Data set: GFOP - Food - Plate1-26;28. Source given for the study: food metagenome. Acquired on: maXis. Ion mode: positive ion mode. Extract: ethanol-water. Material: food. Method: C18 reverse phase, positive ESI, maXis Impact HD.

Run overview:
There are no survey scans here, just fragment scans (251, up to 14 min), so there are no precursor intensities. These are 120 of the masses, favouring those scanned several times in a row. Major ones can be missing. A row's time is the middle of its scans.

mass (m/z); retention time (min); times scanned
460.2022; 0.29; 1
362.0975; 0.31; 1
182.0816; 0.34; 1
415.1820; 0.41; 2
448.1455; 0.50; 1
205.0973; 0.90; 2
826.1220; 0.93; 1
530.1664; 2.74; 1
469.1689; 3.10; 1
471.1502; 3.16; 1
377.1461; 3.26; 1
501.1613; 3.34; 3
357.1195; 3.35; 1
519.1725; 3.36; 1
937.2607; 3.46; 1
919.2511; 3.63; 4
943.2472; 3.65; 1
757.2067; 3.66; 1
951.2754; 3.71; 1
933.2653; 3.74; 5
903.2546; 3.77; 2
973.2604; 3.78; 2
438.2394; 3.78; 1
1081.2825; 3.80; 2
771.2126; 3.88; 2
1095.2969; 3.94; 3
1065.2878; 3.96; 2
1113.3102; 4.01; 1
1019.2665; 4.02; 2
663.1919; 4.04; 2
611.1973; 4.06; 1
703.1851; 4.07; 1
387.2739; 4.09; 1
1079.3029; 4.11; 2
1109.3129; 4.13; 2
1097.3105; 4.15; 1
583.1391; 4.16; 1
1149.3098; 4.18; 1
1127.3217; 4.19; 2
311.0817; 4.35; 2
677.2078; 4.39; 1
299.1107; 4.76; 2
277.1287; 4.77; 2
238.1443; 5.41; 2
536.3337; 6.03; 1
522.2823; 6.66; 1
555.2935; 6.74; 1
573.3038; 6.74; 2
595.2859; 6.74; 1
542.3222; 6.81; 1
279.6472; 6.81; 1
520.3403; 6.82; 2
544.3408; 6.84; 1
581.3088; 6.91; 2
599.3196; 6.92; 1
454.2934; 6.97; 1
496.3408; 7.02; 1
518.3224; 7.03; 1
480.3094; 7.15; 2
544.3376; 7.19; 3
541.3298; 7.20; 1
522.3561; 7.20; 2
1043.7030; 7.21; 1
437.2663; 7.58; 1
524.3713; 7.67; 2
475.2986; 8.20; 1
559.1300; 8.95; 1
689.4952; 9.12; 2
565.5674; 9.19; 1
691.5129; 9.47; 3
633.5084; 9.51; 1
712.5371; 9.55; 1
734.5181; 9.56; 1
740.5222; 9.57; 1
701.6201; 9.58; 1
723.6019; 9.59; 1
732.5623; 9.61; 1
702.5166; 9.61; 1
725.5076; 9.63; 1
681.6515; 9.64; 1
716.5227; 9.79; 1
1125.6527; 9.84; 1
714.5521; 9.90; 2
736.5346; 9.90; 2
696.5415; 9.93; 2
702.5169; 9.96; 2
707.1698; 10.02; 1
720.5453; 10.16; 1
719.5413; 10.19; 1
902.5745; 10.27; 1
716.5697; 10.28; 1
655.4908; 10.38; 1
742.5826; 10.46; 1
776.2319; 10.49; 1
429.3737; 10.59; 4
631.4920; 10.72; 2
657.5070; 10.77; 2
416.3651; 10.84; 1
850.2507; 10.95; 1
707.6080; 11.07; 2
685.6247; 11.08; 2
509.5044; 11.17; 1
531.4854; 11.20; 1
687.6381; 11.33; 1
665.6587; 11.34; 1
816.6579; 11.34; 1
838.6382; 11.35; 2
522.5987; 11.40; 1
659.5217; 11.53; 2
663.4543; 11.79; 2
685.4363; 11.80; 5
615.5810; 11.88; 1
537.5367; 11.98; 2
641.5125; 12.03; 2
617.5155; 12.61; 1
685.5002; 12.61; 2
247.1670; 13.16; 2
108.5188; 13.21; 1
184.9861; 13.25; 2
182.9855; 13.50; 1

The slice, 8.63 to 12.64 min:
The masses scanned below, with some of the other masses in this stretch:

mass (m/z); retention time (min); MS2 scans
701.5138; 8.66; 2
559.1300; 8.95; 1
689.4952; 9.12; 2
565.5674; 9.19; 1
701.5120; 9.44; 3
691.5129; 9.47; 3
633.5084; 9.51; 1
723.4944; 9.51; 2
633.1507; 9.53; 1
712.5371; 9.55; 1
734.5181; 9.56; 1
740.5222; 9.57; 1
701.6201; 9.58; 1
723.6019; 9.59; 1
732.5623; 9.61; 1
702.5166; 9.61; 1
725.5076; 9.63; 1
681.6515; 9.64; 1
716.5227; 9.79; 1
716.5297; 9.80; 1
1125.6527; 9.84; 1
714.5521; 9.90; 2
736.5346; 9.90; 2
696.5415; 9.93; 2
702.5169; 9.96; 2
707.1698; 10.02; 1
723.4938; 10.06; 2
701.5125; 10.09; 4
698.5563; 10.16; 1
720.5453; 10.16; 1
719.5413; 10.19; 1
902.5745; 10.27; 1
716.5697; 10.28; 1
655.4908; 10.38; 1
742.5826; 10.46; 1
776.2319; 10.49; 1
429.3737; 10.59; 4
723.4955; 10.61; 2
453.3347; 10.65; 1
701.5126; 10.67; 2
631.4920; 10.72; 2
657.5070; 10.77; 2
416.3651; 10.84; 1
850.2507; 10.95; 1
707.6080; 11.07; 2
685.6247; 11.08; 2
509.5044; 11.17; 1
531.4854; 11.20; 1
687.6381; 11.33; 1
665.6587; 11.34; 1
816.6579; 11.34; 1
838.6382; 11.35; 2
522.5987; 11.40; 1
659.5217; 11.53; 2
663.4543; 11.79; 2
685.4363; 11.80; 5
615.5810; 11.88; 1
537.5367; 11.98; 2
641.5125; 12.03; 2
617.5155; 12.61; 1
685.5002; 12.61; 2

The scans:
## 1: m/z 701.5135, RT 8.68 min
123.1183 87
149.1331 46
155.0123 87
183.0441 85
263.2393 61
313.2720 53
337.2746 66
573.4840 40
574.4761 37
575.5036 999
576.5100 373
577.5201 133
Tentatively 1-palmitoyl-2-linoleoyl-glycero-3-phosphoethanol, CCCCCC=CCC=CCCCCCCCC(=O)OC(COC(=O)CCCCCCCCCCCCCCC)COP(=O)(O)OCC or a related isomer (C39H73O8P, [M+H]+). (p = 0.55). Class: Glycerophospholipids.
Fragment ions: 577.5201 C37H69O4+; 575.5036 C37H67O4+; 337.2746 C21H37O3+; 183.0441 C12H7O2+; 149.1331 C11H17+

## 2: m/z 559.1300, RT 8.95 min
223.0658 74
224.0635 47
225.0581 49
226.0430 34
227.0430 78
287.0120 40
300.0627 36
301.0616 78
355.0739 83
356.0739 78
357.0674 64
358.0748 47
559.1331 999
Reads as siloxane background ion. A better scan would help confirm this. (p = 0.90)

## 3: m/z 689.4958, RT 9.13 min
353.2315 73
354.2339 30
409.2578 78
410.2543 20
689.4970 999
Best ion formula, uncertain: C39H70NaO8+.
Fragment ions: 689.4970 precursor; 409.2578 C21H38NaO6+; 353.2315 C18H34NaO5+

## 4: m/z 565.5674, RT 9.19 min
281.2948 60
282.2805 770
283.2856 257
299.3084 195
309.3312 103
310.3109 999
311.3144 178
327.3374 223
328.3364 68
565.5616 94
Tentatively N-[2-(hexadecanoylamino)ethyl]octadecanamide, CCCCCCCCCCCCCCCCCC(=O)NCCNC(=O)CCCCCCCCCCCCCCC or a related isomer (C36H72N2O2, [M+H]+). (p = 0.52). Class: Fatty Acyls.
Fragment ions: 327.3374 C20H43N2O+; 310.3109 C20H40NO+; 282.2805 C18H36NO+
Chance of each structure for C36H72N2O2 [M+H]+: N-[2-(hexadecanoylamino)ethyl]octadecanamide, CCCCCCCCCCCCCCCCCC(=O)NCCNC(=O)CCCCCCCCCCCCCCC (43%); other (57%)

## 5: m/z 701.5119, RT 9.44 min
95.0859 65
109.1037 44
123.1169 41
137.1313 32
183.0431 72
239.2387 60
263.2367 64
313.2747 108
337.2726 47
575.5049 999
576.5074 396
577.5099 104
Tentatively 1-palmitoyl-2-linoleoyl-glycero-3-phosphoethanol, CCCCCC=CCC=CCCCCCCCC(=O)OC(COC(=O)CCCCCCCCCCCCCCC)COP(=O)(O)OCC or a related isomer (C39H73O8P, [M+H]+). (p = 0.56). Class: Glycerophospholipids.
Fragment ions: 575.5049 C37H67O4+; 313.2747 C19H37O3+; 239.2387 C16H31O+; 183.0431 C5H12O5P+; 123.1169 C9H15+; 95.0859 C7H11+

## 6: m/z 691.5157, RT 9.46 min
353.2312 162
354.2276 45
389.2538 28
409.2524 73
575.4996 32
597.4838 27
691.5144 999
Ion C39H72NaO8+, likely [M+Na]+ of C39H72O8; structure open. (p = 0.80).
Fragment ions: 691.5144 precursor; 353.2312 C18H34NaO5+

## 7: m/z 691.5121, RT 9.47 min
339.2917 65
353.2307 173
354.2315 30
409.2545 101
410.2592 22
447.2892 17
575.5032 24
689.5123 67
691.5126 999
Best ion formula, uncertain: C39H72NaO8+.
Fragment ions: 691.5126 precursor; 353.2307 C18H34NaO5+; 339.2917 C21H39O3+

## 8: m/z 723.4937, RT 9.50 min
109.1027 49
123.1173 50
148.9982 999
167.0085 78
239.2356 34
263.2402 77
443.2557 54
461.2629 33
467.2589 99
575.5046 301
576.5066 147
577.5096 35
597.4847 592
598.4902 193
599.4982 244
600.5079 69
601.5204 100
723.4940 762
Tentatively CCCCCC=CCC=CCCCCCCCC(=O)OCC(COP(=O)(O)OCC)OC(=O)CCCCCCCCCCCCCCC or a related isomer (C39H73O8P, [M+Na]+). (p = 0.53). Class: Glycerophospholipids.
Fragment ions: 723.4940 precursor; 601.5204 C37H70NaO4+; 167.0085 C2H9NaO5P+; 148.9982 C2H7NaO4P+; 123.1173 C9H15+

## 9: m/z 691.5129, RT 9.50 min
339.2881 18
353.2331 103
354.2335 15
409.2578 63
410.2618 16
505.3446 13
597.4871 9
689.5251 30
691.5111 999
Best ion formula, uncertain: C39H72NaO8+.
Fragment ions: 691.5111 precursor; 597.4871 C37H66NaO4+ loss of C2H6O4; 409.2578 C21H38NaO6+; 353.2331 C20H33O5+; 339.2881 C19H40NaO3+

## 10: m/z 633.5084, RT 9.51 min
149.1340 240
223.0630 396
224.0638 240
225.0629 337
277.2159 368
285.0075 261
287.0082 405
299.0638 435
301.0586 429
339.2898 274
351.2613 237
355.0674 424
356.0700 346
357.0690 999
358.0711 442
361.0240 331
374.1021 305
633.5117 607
The ion is C37H70NaO6+. A better scan would help confirm this.

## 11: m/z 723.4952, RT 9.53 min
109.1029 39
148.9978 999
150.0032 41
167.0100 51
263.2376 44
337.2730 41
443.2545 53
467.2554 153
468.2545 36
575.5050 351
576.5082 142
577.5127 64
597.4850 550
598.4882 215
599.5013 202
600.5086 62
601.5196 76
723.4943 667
Tentatively CCCCCC=CCC=CCCCCCCCC(=O)OCC(COP(=O)(O)OCC)OC(=O)CCCCCCCCCCCCCCC or a related isomer (C39H73O8P, [M+Na]+). (p = 0.53). Class: Glycerophospholipids.
Fragment ions: 723.4943 precursor; 601.5196 C37H70NaO4+; 599.5013 C37H68NaO4+; 467.2554 C23H41NaO6P+; 443.2545 C21H41NaO6P+; 337.2730 C19H38NaO3+; 263.2376 C18H31O+; 148.9978 C2H7NaO4P+

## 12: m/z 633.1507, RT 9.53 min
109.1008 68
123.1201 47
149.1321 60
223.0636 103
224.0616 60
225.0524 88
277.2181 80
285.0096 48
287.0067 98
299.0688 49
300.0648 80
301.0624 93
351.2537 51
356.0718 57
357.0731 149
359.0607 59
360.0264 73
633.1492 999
Reads as siloxane background ion. A better scan would help confirm this. (p = 0.93)

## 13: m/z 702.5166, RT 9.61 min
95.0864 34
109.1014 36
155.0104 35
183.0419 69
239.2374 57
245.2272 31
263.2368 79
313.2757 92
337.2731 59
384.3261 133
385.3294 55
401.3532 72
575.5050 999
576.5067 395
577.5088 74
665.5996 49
Ion C39H74O8P+, likely [M+H]+ of C39H73O8P; structure open. What was isolated is the M+1 isotope of that ion. (p = 0.74)

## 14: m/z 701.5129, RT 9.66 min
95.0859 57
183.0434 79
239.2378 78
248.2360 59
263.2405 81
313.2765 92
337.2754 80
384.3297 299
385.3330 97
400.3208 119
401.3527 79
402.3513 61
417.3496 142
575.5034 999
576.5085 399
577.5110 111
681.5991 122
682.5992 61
Tentatively 1-palmitoyl-2-linoleoyl-glycero-3-phosphoethanol, CCCCCC=CCC=CCCCCCCCC(=O)OC(COC(=O)CCCCCCCCCCCCCCC)COP(=O)(O)OCC or a related isomer (C39H73O8P, [M+H]+). (p = 0.52). Class: Glycerophospholipids.
Fragment ions: 575.5034 C37H67O4+; 417.3496 C24H50O3P+; 337.2754 C21H37O3+; 239.2378 C16H31O+; 95.0859 C7H11+

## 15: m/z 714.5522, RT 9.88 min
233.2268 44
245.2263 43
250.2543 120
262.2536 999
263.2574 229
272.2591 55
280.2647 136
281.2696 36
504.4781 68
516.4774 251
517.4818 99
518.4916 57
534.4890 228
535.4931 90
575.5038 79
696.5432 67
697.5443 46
Tentatively the lipid HexCer 34:2;O3 (C40H75NO9, [M+H]+). (p = 0.53).
Fragment ions: 696.5432 C40H74NO8+ loss of H2O; 575.5038 C37H67O4+; 534.4890 C34H64NO3+; 504.4781 C33H62NO2+; 280.2647 C18H34NO+; 272.2591 C16H34NO2+; 262.2536 C18H32N+; 250.2543 C17H32N+; 245.2263 C18H29+; 233.2268 C17H29+

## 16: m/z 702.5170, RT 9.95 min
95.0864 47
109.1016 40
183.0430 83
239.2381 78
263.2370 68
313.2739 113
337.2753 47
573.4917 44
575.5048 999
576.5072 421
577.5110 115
Best ion formula, uncertain: C39H74O8P+. What was isolated is the M+1 isotope of that ion. (p = 0.52)

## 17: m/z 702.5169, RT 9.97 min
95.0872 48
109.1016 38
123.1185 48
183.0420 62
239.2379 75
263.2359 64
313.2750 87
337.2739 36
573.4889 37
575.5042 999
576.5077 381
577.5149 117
Best ion formula, uncertain: C39H74O8P+. What was isolated is the M+1 isotope of that ion. (p = 0.63)

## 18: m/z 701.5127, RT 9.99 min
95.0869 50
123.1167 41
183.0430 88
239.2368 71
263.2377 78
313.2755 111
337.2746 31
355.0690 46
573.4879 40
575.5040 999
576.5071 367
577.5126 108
Tentatively 1-palmitoyl-2-linoleoyl-glycero-3-phosphoethanol, CCCCCC=CCC=CCCCCCCCC(=O)OC(COC(=O)CCCCCCCCCCCCCCC)COP(=O)(O)OCC or a related isomer (C39H73O8P, [M+H]+). (p = 0.56). Class: Glycerophospholipids.
Fragment ions: 575.5040 C37H67O4+; 313.2755 C19H37O3+; 263.2377 C18H31O+; 183.0430 C5H12O5P+; 123.1167 C9H15+; 95.0869 C7H11+

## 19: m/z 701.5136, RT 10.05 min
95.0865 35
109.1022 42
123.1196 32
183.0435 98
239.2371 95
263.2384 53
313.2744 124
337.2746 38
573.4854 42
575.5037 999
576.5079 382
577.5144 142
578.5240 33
Tentatively 1-palmitoyl-2-linoleoyl-glycero-3-phosphoethanol, CCCCCC=CCC=CCCCCCCCC(=O)OC(COC(=O)CCCCCCCCCCCCCCC)COP(=O)(O)OCC or a related isomer (C39H73O8P, [M+H]+). (p = 0.56). Class: Glycerophospholipids.
Fragment ions: 575.5037 C37H67O4+; 313.2744 C19H37O3+; 263.2384 C18H31O+; 239.2371 C16H31O+; 109.1022 C8H13+

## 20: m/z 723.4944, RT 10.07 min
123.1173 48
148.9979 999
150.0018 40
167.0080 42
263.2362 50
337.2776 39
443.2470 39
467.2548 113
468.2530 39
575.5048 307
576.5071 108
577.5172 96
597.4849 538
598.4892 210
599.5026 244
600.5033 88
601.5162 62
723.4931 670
Tentatively CCCCCC=CCC=CCCCCCCCC(=O)OCC(COP(=O)(O)OCC)OC(=O)CCCCCCCCCCCCCCC or a related isomer (C39H73O8P, [M+Na]+). (p = 0.53). Class: Glycerophospholipids.
Fragment ions: 723.4931 precursor; 599.5026 C37H68NaO4+; 577.5172 C35H70NaO4+; 467.2548 C23H41NaO6P+; 263.2362 C16H32NaO+; 167.0080 C2H9NaO5P+; 148.9979 C2H7NaO4P+; 123.1173 C9H15+

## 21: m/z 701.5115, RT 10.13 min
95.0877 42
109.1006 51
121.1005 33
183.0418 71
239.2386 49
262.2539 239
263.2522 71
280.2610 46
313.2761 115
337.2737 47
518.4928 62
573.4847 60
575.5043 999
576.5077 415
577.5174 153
Tentatively 1-palmitoyl-2-linoleoyl-glycero-3-phosphoethanol, CCCCCC=CCC=CCCCCCCCC(=O)OC(COC(=O)CCCCCCCCCCCCCCC)COP(=O)(O)OCC or a related isomer (C39H73O8P, [M+H]+). (p = 0.56). Class: Glycerophospholipids.
Fragment ions: 575.5043 C37H67O4+; 337.2737 C21H37O3+; 313.2761 C19H37O3+; 239.2386 C16H31O+; 183.0418 C5H12O5P+; 109.1006 C8H13+

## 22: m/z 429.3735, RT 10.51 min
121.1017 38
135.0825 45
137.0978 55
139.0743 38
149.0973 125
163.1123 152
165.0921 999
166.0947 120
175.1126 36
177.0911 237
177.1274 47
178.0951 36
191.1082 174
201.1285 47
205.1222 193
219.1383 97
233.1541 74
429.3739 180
Ion C29H49O2+, likely [M+H]+ of C29H48O2; structure open. (p = 0.73). Class: Prenol lipids.
Fragment ions: 429.3739 precursor; 233.1541 C15H21O2+; 219.1383 C14H19O2+; 205.1222 C13H17O2+; 201.1285 C14H17O+; 191.1082 C12H15O2+; 177.1274 C12H17O+; 177.0911 C11H13O2+; 165.0921 C10H13O2+; 163.1123 C11H15O+; 149.0973 C10H13O+

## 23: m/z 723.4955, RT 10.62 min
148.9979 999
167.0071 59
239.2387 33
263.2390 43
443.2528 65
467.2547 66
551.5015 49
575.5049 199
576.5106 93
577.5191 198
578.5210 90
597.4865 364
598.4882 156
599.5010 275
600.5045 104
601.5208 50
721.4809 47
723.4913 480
Tentatively CCCCCC=CCC=CCCCCCCCC(=O)OCC(COP(=O)(O)OCC)OC(=O)CCCCCCCCCCCCCCC or a related isomer (C39H73O8P, [M+Na]+). (p = 0.51). Class: Glycerophospholipids. Another ion of the same compound would help confirm this.
Fragment ions: 723.4913 precursor; 601.5208 C37H70NaO4+; 599.5010 C37H68NaO4+; 551.5015 C33H68NaO4+; 467.2547 C23H41NaO6P+; 263.2390 C18H31O+; 148.9979 C2H7NaO4P+

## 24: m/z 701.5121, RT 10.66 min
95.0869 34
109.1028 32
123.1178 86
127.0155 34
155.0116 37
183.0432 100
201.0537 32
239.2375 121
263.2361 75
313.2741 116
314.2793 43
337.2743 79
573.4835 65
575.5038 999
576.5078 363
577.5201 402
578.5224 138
Tentatively 1-palmitoyl-2-linoleoyl-glycero-3-phosphoethanol, CCCCCC=CCC=CCCCCCCCC(=O)OC(COC(=O)CCCCCCCCCCCCCCC)COP(=O)(O)OCC or a related isomer (C39H73O8P, [M+H]+). (p = 0.55). Class: Glycerophospholipids.
Fragment ions: 577.5201 C37H69O4+; 575.5038 C37H67O4+; 337.2743 C21H37O3+; 313.2741 C19H37O3+; 239.2375 C16H31O+; 183.0432 C5H12O5P+; 123.1178 C9H15+

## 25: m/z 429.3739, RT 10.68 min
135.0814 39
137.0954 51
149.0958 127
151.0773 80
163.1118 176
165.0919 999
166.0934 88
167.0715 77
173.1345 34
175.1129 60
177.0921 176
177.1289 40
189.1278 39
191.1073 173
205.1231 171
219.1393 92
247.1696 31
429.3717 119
Ion C29H49O2+, likely [M+H]+ of C29H48O2; structure open. (p = 0.72). Class: Prenol lipids.
Fragment ions: 429.3717 precursor; 219.1393 C14H19O2+; 205.1231 C13H17O2+; 191.1073 C12H15O2+; 177.1289 C12H17O+; 177.0921 C11H13O2+; 175.1129 C12H15O+; 165.0919 C10H13O2+; 163.1118 C11H15O+; 149.0958 C10H13O+

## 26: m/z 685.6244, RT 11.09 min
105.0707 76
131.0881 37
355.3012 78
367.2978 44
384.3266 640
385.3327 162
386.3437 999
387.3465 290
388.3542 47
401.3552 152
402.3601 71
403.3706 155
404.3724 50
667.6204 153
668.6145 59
Best ion formula, uncertain: C44H81N2O3+. (p = 0.59).
Fragment ions: 403.3706 C26H47N2O+; 401.3552 C26H45N2O+; 386.3437 C26H44NO+; 384.3266 C26H42NO+; 367.2978 C21H39N2O3+; 355.3012 C25H39O+; 105.0707 C8H9+
Chance of each structure for C44H80N2O3 [M+H]+: CCCCCCCCCCCCCCCCCC(=O)NCc1cccc(CNC(=O)CCCCCCCCCCC(O)CCCCCC)c1 (26%); other (74%)

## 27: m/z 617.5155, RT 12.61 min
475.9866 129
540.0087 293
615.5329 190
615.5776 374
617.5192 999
Reads as inorganic or metal-containing ion. (p = 0.65)

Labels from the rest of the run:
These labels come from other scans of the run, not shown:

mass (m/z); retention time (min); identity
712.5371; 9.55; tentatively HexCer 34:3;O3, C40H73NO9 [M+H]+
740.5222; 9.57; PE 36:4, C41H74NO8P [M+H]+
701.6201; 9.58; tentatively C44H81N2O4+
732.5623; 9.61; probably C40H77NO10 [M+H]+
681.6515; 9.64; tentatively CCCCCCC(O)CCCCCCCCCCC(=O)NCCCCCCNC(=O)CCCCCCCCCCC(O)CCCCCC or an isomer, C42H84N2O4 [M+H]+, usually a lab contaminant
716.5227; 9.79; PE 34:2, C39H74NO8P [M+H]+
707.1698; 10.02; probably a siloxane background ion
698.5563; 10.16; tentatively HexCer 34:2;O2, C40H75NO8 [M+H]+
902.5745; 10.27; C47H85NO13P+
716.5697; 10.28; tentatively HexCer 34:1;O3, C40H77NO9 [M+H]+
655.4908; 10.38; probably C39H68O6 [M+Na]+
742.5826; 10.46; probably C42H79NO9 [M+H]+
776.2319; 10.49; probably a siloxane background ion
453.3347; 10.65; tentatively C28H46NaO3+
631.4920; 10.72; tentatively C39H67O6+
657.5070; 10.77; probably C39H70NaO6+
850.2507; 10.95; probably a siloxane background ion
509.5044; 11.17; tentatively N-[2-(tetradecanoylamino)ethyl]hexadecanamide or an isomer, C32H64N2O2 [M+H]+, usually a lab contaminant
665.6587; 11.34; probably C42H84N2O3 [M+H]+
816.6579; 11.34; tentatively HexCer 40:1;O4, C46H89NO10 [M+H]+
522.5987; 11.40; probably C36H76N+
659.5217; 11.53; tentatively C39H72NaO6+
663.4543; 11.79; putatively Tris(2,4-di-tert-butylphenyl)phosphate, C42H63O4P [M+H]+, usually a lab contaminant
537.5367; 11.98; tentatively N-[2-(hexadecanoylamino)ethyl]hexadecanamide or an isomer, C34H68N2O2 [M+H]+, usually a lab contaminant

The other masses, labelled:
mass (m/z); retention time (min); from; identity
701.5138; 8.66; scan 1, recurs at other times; tentatively 1-palmitoyl-2-linoleoyl-glycero-3-phosphoethanol or an isomer, C39H73O8P [M+H]+ (perhaps background, or a peak's tail)
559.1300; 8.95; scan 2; probably a siloxane background ion
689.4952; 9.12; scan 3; tentatively C39H70NaO8+
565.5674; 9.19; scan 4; tentatively N-[2-(hexadecanoylamino)ethyl]octadecanamide or an isomer, C36H72N2O2 [M+H]+, usually a lab contaminant
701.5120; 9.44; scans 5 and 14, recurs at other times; tentatively 1-palmitoyl-2-linoleoyl-glycero-3-phosphoethanol or an isomer, C39H73O8P [M+H]+ (perhaps background, or a peak's tail)
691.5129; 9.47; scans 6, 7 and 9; probably C39H72O8 [M+Na]+
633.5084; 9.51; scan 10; probably C37H70NaO6+
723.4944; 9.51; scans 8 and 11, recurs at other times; tentatively CCCCCC=CCC=CCCCCCCCC(=O)OCC(COP(=O)(O)OCC)OC(=O)CCCCCCCCCCCCCCC or an isomer, C39H73O8P [M+Na]+ (perhaps background, or a peak's tail)
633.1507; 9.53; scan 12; probably a siloxane background ion
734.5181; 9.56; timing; probably [M+Na]+ of the molecule that gives 712.5371 (tentatively HexCer 34:3;O3)
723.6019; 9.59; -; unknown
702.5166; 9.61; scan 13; perhaps an isotope peak of C39H74O8P+
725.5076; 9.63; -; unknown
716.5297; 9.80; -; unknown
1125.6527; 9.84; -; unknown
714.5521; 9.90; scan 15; tentatively HexCer 34:2;O3, C40H75NO9 [M+H]+
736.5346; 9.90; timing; probably [M+Na]+ of the molecule that gives 714.5521 (tentatively HexCer 34:2;O3)
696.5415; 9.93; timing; probably [M+H-H2O]+ of the molecule that gives 714.5521 (tentatively HexCer 34:2;O3)
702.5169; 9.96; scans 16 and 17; perhaps an isotope peak of C39H74O8P+
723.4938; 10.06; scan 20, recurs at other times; tentatively CCCCCC=CCC=CCCCCCCCC(=O)OCC(COP(=O)(O)OCC)OC(=O)CCCCCCCCCCCCCCC or an isomer, C39H73O8P [M+Na]+ (perhaps background, or a peak's tail)
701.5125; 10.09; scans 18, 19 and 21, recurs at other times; tentatively 1-palmitoyl-2-linoleoyl-glycero-3-phosphoethanol or an isomer, C39H73O8P [M+H]+ (perhaps background, or a peak's tail)
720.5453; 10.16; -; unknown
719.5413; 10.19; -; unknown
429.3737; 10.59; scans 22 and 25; probably C29H48O2 [M+H]+
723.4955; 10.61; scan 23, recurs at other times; tentatively CCCCCC=CCC=CCCCCCCCC(=O)OCC(COP(=O)(O)OCC)OC(=O)CCCCCCCCCCCCCCC or an isomer, C39H73O8P [M+Na]+ (perhaps background, or a peak's tail)
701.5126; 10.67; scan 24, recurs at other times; tentatively 1-palmitoyl-2-linoleoyl-glycero-3-phosphoethanol or an isomer, C39H73O8P [M+H]+ (perhaps background, or a peak's tail)
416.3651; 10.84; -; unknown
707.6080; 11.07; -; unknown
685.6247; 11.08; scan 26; tentatively C44H81N2O3+
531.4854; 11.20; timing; probably [M+Na]+ of the molecule that gives 509.5044 (C32H64N2O2), usually a lab contaminant
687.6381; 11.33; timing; probably [M+Na]+ of the molecule that gives 665.6587 (C42H84N2O3)
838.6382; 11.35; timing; probably [M+Na]+ of the molecule that gives 816.6579 (tentatively HexCer 40:1;O4)
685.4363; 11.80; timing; probably [M+Na]+ of the molecule that gives 663.4543 (putatively Tris(2,4-di-tert-butylphenyl)phosphate), usually a lab contaminant
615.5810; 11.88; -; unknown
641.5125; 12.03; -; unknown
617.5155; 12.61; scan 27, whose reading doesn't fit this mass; unknown
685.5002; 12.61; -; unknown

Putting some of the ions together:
- At 9.55 min, 2 masses probably come from one molecule, tentatively HexCer 34:3;O3 (C40H73NO9): 712.5371 [M+H]+ and 734.5181 [M+Na]+.
- At 9.90 min, 3 masses probably come from one molecule, tentatively HexCer 34:2;O3 (C40H75NO9): 714.5521 [M+H]+, 736.5346 [M+Na]+ and 696.5415 [M+H-H2O]+.
- At 11.17 min, 2 masses probably come from one molecule, tentatively N-[2-(tetradecanoylamino)ethyl]hexadecanamide or an isomer (C32H64N2O2), usually a lab contaminant: 509.5044 [M+H]+ and 531.4854 [M+Na]+.
- At 11.34 min, 2 masses probably come from one molecule, C42H84N2O3: 665.6587 [M+H]+ and 687.6381 [M+Na]+.
- At 11.34 min, 2 masses probably come from one molecule, tentatively HexCer 40:1;O4 (C46H89NO10): 816.6579 [M+H]+ and 838.6382 [M+Na]+.
- At 11.79 min, 2 masses probably come from one molecule, putatively Tris(2,4-di-tert-butylphenyl)phosphate (C42H63O4P), usually a lab contaminant: 663.4543 [M+H]+ and 685.4363 [M+Na]+.